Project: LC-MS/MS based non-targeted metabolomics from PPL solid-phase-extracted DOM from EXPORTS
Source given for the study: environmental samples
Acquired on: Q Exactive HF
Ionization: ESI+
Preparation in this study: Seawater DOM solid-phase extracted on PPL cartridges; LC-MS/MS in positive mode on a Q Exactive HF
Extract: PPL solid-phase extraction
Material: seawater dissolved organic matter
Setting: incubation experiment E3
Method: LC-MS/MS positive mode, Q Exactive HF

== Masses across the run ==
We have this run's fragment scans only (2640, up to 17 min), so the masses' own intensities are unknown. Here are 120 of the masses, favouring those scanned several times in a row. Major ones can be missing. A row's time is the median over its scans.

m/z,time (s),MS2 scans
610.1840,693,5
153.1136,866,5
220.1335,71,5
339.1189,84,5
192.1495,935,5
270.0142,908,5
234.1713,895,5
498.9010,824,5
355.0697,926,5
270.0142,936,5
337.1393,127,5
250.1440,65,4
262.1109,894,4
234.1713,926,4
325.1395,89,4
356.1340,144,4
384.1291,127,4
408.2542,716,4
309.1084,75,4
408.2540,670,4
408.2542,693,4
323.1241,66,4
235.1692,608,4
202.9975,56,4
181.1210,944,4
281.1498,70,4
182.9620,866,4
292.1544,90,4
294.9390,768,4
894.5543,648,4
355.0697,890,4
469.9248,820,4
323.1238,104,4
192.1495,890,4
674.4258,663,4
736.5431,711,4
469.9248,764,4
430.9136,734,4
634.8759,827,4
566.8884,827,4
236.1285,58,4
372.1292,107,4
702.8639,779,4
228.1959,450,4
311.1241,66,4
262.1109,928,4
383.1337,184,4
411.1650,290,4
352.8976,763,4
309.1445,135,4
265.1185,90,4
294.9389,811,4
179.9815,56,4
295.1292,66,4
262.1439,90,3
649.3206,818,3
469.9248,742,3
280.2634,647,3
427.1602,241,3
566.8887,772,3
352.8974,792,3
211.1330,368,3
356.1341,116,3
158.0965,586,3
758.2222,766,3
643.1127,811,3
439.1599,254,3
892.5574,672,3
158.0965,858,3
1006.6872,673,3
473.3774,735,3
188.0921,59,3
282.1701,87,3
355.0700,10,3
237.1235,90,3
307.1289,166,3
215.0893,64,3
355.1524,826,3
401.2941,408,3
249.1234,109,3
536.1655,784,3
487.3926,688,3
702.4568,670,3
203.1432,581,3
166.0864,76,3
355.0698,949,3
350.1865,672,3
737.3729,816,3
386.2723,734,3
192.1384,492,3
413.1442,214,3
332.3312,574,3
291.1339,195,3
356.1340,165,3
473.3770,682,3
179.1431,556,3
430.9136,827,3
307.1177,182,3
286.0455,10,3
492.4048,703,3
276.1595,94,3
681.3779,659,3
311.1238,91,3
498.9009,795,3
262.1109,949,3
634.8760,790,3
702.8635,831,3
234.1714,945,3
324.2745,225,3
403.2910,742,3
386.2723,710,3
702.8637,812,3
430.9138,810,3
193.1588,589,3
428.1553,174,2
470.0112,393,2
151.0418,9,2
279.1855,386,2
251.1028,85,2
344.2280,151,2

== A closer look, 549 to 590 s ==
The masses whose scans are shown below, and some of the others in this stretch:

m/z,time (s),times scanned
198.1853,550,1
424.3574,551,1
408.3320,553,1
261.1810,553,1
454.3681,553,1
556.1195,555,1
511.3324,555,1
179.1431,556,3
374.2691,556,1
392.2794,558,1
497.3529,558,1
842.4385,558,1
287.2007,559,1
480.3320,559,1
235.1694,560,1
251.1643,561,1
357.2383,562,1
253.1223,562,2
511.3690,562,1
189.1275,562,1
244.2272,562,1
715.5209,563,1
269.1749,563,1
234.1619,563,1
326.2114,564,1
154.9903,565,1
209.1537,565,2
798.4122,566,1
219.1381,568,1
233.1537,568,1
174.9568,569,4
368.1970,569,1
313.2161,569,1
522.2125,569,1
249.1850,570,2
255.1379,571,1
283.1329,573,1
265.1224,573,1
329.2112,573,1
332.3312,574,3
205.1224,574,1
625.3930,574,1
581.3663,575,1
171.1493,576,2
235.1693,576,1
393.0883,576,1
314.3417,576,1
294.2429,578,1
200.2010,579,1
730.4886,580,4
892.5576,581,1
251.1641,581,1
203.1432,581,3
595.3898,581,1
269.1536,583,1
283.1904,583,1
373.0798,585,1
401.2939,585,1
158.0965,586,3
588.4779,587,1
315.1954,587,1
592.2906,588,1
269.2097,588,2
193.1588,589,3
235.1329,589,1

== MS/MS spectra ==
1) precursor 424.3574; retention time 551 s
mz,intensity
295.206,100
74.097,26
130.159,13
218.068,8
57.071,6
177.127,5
Ion C29H46NO+, likely [M+H]+ of C29H45NO; structure open. (p = 0.70).
Possible structures for C29H45NO [M+H]+ (probability):
  CC(C)(C)c1cc(C(c2ccccc2)N(C(C)(C)C)C(C)(C)C)c(O)c(C(C)(C)C)c1 (in silico), p=0.08
  2,6-ditert-butyl-4-[(dibutylamino)-phenylmethyl]phenol, CCCCN(CCCC)C(c1ccccc1)c1cc(C(C)(C)C)c(O)c(C(C)(C)C)c1, p=0.06
  something else, p=0.86
Assigned peaks:
  295.206: C21H27O+
  177.127: C12H17O+
  130.159: C8H20N+
  74.097: C4H12N+
  57.071: C4H9+

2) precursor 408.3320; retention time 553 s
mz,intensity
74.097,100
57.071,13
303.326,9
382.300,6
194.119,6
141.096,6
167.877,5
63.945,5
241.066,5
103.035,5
Ion formula probably C21H46NO6+. This ion alone may not settle the call. (p = 0.68).
Assigned peaks:
  194.119: C11H16NO2+
  74.097: C4H12N+
  57.071: C4H9+

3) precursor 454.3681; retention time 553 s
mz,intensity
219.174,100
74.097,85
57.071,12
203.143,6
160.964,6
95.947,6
Ion formula probably C30H48NO2+. (p = 0.85).
Assigned peaks:
  219.174: C15H23O+
  203.143: C14H19O+
  74.097: C4H12N+
  57.071: C4H9+

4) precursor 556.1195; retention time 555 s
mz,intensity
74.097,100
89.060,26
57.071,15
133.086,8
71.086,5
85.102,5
Small ions: 133.086 C6H13O3+, 89.060 C4H9O2+, 74.097 C4H12N+. Commonly read as 89.060 (polyethylene glycol unit), though other structures fit.

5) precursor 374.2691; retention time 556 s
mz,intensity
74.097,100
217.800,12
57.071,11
Ion formula probably C23H36NO3+. (p = 0.84).
Assigned peaks:
  74.097: C4H12N+
  57.071: C4H9+

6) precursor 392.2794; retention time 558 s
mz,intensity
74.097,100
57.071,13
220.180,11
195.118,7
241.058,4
Ion formula probably C23H38NO4+. (p = 0.52).
Possible structures for C23H37NO4 [M+H]+ (probability):
  methyl 4-[11-(butylamino)-11-oxoundecoxy]benzoate, CCCCNC(=O)CCCCCCCCCCOc1ccc(C(=O)OC)cc1, p=0.44
  something else, p=0.56
Assigned peaks:
  195.118: C15H15+
  74.097: C4H12N+
  57.071: C4H9+

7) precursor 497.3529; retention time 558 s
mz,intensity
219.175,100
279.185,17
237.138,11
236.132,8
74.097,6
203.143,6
Ion formula probably C34H45N2O+. (p = 0.61).
Assigned peaks:
  237.138: C16H17N2+
  219.175: C15H23O+
  203.143: C14H19O+
  74.097: C4H12N+

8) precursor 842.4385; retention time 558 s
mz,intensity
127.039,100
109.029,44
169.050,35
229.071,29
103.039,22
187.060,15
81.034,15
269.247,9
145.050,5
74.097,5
Small ions: 169.050 C8H9O4+, 127.039 C6H7O3+, 109.029 C6H5O2+, 103.039 C4H7O3+, 81.034 C5H5O+.

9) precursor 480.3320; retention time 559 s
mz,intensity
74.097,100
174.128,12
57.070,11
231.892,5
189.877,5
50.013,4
Ion formula probably C27H46NO6+. (p = 0.52).
Assigned peaks:
  174.128: C12H16N+
  74.097: C4H12N+
  57.070: C4H9+

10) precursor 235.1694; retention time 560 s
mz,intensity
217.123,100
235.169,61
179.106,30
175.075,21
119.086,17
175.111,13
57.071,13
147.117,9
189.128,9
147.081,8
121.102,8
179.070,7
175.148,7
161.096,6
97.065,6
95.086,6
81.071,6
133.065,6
The ion is C15H23O2+.

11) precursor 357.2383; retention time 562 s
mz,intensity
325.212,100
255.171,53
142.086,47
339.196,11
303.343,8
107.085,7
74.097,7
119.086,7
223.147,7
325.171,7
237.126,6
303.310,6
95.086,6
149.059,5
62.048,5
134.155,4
Ion C18H33N2O5+, likely [M+H]+ of C18H32N2O5; structure open. (p = 0.71).
Assigned peaks:
  325.212: C17H29N2O4+
  255.171: C13H23N2O3+
  149.059: C9H9O2+
  142.086: C7H12NO2+
  119.086: C9H11+
  107.085: C8H11+
  95.086: C7H11+
  74.097: C4H12N+

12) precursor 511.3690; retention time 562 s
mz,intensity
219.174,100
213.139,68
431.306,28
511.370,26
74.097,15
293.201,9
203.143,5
Candidate ion formulas, none certain: C35H47N2O+ 0.26. Small ions: 74.097 C4H12N+.

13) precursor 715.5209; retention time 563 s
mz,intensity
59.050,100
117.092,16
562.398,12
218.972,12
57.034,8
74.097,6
Likely PPG (12), CC(O)COC(C)COC(C)COC(C)COC(C)COC(C)COC(C)COC(C)COC(C)COC(C)COC(C)COC(C)CO (C36H74O13, [M+H]+). A better scan would help confirm this. (p = 0.71).
Possible structures for C36H74O13 [M+H]+ (probability):
  PPG (12), CC(O)COC(C)COC(C)COC(C)COC(C)COC(C)COC(C)COC(C)COC(C)COC(C)COC(C)COC(C)CO, p=0.71
  something else, p=0.29
Assigned peaks:
  117.092: C6H13O2+
  59.050: C3H7O+
  57.034: C3H5O+

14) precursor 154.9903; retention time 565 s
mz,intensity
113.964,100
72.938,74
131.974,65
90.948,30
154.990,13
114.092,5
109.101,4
Reads as inorganic or metal-containing ion. (p = 0.80)

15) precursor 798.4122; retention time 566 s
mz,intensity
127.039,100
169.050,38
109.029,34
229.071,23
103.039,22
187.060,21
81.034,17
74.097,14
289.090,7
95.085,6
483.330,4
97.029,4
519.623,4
Ion C36H64NO18+, likely [M+NH4]+ of C36H60O18; structure open. (p = 0.82).
Possible structures for C36H60O18 [M+NH4]+ (probability):
  CC(=O)OCC1OC(OCCCCCCCCCCCCCCC(O)C(=O)O)C(O)C(O)C1OC1OC(CO)C(OC(C)=O)C(OC(C)=O)C1OC(C)=O, p=0.25
  something else, p=0.75
Assigned peaks:
  229.071: C10H13O6+
  187.060: C8H11O5+
  169.050: C8H9O4+
  127.039: C6H7O3+
  109.029: C6H5O2+
  103.039: C4H7O3+
  97.029: C5H5O2+
  95.085: C7H11+
  81.034: C5H5O+

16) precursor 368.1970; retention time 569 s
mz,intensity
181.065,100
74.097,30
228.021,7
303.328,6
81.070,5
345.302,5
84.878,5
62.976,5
Ion formula probably C21H26N3O3+. (p = 0.56).
Assigned peaks:
  181.065: C13H9O+
  81.070: C6H9+
  74.097: C4H12N+

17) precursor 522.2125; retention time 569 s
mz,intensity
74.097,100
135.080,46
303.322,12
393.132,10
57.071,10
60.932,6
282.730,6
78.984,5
Candidate ion formulas, none certain: C29H32NO8+ 0.53. Top candidate: [M+H]+ of C29H31NO8. Assuming C29H32NO8+: fragment formulas: 135.080 C9H11O+, 74.097 C4H12N+, 57.071 C4H9+.

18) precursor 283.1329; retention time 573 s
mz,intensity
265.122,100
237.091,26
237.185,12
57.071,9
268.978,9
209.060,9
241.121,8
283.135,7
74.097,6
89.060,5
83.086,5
Ion C18H19O3+, likely [M+H]+ of C18H18O3; structure open. (p = 0.84).
Assigned peaks:
  283.135: precursor
  265.122: C18H17O2+
  237.091: C16H13O2+
  209.060: C14H9O2+
  83.086: C6H11+
  57.071: C4H9+

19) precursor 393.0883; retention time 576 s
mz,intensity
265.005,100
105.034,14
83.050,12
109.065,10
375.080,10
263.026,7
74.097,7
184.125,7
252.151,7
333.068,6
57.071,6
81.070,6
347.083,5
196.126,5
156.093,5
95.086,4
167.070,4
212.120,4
Small ions: 109.065 C7H9O+, 83.050 C5H7O+, 81.070 C6H9+.

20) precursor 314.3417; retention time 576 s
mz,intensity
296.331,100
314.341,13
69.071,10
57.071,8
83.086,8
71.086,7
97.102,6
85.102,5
Tentatively the lipid SPB 20:0;O (C20H43NO, [M+H]+). (p = 0.66).
Assigned peaks:
  314.341: precursor
  296.331: C20H42N+
  97.102: C7H13+
  85.102: C6H13+
  83.086: C6H11+
  71.086: C5H11+
  69.071: C5H9+
  57.071: C4H9+

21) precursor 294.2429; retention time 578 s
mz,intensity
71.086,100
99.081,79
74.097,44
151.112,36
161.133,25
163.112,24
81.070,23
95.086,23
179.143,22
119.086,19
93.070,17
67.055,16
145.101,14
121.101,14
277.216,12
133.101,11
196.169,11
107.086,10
Tentatively the lipid FA 18:3;O amide (C18H31NO2, [M+H]+). (p = 0.51).
Assigned peaks:
  196.169: C12H22NO+
  179.143: C12H19O+
  163.112: C11H15O+
  161.133: C12H17+
  151.112: C10H15O+
  145.101: C11H13+
  133.101: C10H13+
  121.101: C9H13+
  119.086: C9H11+
  107.086: C8H11+
  99.081: C6H11O+
  95.086: C7H11+
  93.070: C7H9+
  81.070: C6H9+
  74.097: C4H12N+
  71.086: C5H11+
  67.055: C5H7+

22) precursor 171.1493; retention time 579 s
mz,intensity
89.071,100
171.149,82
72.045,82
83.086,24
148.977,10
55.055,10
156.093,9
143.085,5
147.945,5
[M+H]+ of C9H18N2O; best candidate, uncertain: 3-Cyclohexyl-1,1-dimethylurea, CN(C)C(=O)NC1CCCCC1. (p = 0.55).
Possible structures for C9H18N2O [M+H]+ (probability):
  3-Cyclohexyl-1,1-dimethylurea, CN(C)C(=O)NC1CCCCC1, p=0.55
  something else, p=0.45
Assigned peaks:
  171.149: precursor
  89.071: C3H9N2O+
  83.086: C6H11+
  72.045: C3H6NO+
  55.055: C4H7+

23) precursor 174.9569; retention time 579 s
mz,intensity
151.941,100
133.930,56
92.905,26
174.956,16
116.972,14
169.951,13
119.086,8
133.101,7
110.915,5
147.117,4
Reads as inorganic or metal-containing ion. (p = 0.80)

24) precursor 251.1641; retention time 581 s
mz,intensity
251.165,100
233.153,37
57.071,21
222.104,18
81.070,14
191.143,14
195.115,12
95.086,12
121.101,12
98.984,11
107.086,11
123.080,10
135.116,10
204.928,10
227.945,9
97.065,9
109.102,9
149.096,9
Ion C15H23O3+, likely [M+H]+ of C15H22O3; structure open. (p = 0.78).
Assigned peaks:
  251.165: precursor
  233.153: C15H21O2+
  191.143: C13H19O+
  149.096: C10H13O+
  135.116: C10H15+
  123.080: C8H11O+
  121.101: C9H13+
  109.102: C8H13+
  107.086: C8H11+
  97.065: C6H9O+
  95.086: C7H11+
  81.070: C6H9+
  57.071: C4H9+

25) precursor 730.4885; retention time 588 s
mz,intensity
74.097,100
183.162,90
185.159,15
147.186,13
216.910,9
Candidate ion formulas, none certain: C42H68NO9+ 0.47. Small ions: 74.097 C4H12N+.

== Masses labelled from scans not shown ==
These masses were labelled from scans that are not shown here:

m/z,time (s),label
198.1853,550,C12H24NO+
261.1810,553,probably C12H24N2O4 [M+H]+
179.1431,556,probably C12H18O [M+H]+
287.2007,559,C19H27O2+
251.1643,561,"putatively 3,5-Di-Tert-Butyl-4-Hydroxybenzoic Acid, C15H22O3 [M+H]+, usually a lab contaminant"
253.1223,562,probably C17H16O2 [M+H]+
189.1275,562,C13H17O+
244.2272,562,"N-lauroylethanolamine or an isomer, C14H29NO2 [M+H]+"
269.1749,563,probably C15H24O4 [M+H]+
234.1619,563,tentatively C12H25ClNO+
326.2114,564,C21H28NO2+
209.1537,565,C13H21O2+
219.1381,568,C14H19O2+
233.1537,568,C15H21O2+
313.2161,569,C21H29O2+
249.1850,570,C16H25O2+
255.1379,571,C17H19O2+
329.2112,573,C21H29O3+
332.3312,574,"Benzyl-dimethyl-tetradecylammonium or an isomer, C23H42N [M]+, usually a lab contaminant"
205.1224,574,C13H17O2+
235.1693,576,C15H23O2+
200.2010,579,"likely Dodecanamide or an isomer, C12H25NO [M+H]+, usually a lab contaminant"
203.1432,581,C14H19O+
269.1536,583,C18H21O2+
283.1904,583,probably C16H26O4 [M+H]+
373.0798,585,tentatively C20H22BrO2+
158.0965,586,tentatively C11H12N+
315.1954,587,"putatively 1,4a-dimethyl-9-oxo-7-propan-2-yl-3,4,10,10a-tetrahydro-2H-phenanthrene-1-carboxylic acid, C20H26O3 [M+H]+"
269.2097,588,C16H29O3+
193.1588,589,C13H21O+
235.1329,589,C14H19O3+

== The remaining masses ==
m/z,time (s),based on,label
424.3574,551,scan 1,probably C29H45NO [M+H]+
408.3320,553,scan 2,tentatively C21H46NO6+
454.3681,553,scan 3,tentatively C30H48NO2+
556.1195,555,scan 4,unlabelled
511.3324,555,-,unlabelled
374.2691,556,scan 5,tentatively C23H36NO3+
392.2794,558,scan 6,tentatively C23H38NO4+
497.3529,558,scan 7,tentatively C34H45N2O+
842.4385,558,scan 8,unlabelled
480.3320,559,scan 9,tentatively C27H46NO6+
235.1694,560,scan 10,probably C15H23O2+
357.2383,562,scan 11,probably C18H32N2O5 [M+H]+
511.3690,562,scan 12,unlabelled
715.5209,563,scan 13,"likely PPG (12), C36H74O13 [M+H]+, usually a lab contaminant"
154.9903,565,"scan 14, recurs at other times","probably an inorganic or metal-containing ion (perhaps background, or a peak's tail)"
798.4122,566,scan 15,probably C36H60O18 [M+NH4]+
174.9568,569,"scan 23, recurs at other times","probably an inorganic or metal-containing ion (perhaps background, or a peak's tail)"
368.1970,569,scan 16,tentatively C21H26N3O3+
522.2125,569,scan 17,unlabelled
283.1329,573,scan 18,probably C18H18O3 [M+H]+
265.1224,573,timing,probably [M+H-H2O]+ of the molecule that gives 283.1329 (C18H18O3)
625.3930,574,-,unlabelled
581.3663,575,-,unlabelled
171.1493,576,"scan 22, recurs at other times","tentatively 3-Cyclohexyl-1,1-dimethylurea, C9H18N2O [M+H]+ (perhaps background, or a peak's tail)"
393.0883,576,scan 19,unlabelled
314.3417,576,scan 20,"tentatively SPB 20:0;O, C20H43NO [M+H]+"
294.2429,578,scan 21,"tentatively FA 18:3;O amide, C18H31NO2 [M+H]+"
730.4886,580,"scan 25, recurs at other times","unlabelled (perhaps background, or a peak's tail)"
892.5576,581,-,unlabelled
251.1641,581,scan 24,probably C15H22O3 [M+H]+
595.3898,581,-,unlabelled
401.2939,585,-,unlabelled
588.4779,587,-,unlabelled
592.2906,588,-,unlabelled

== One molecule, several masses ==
- At 573 s, 2 masses probably come from one molecule, C18H18O3: 283.1329 [M+H]+ and 265.1224 [M+H-H2O]+.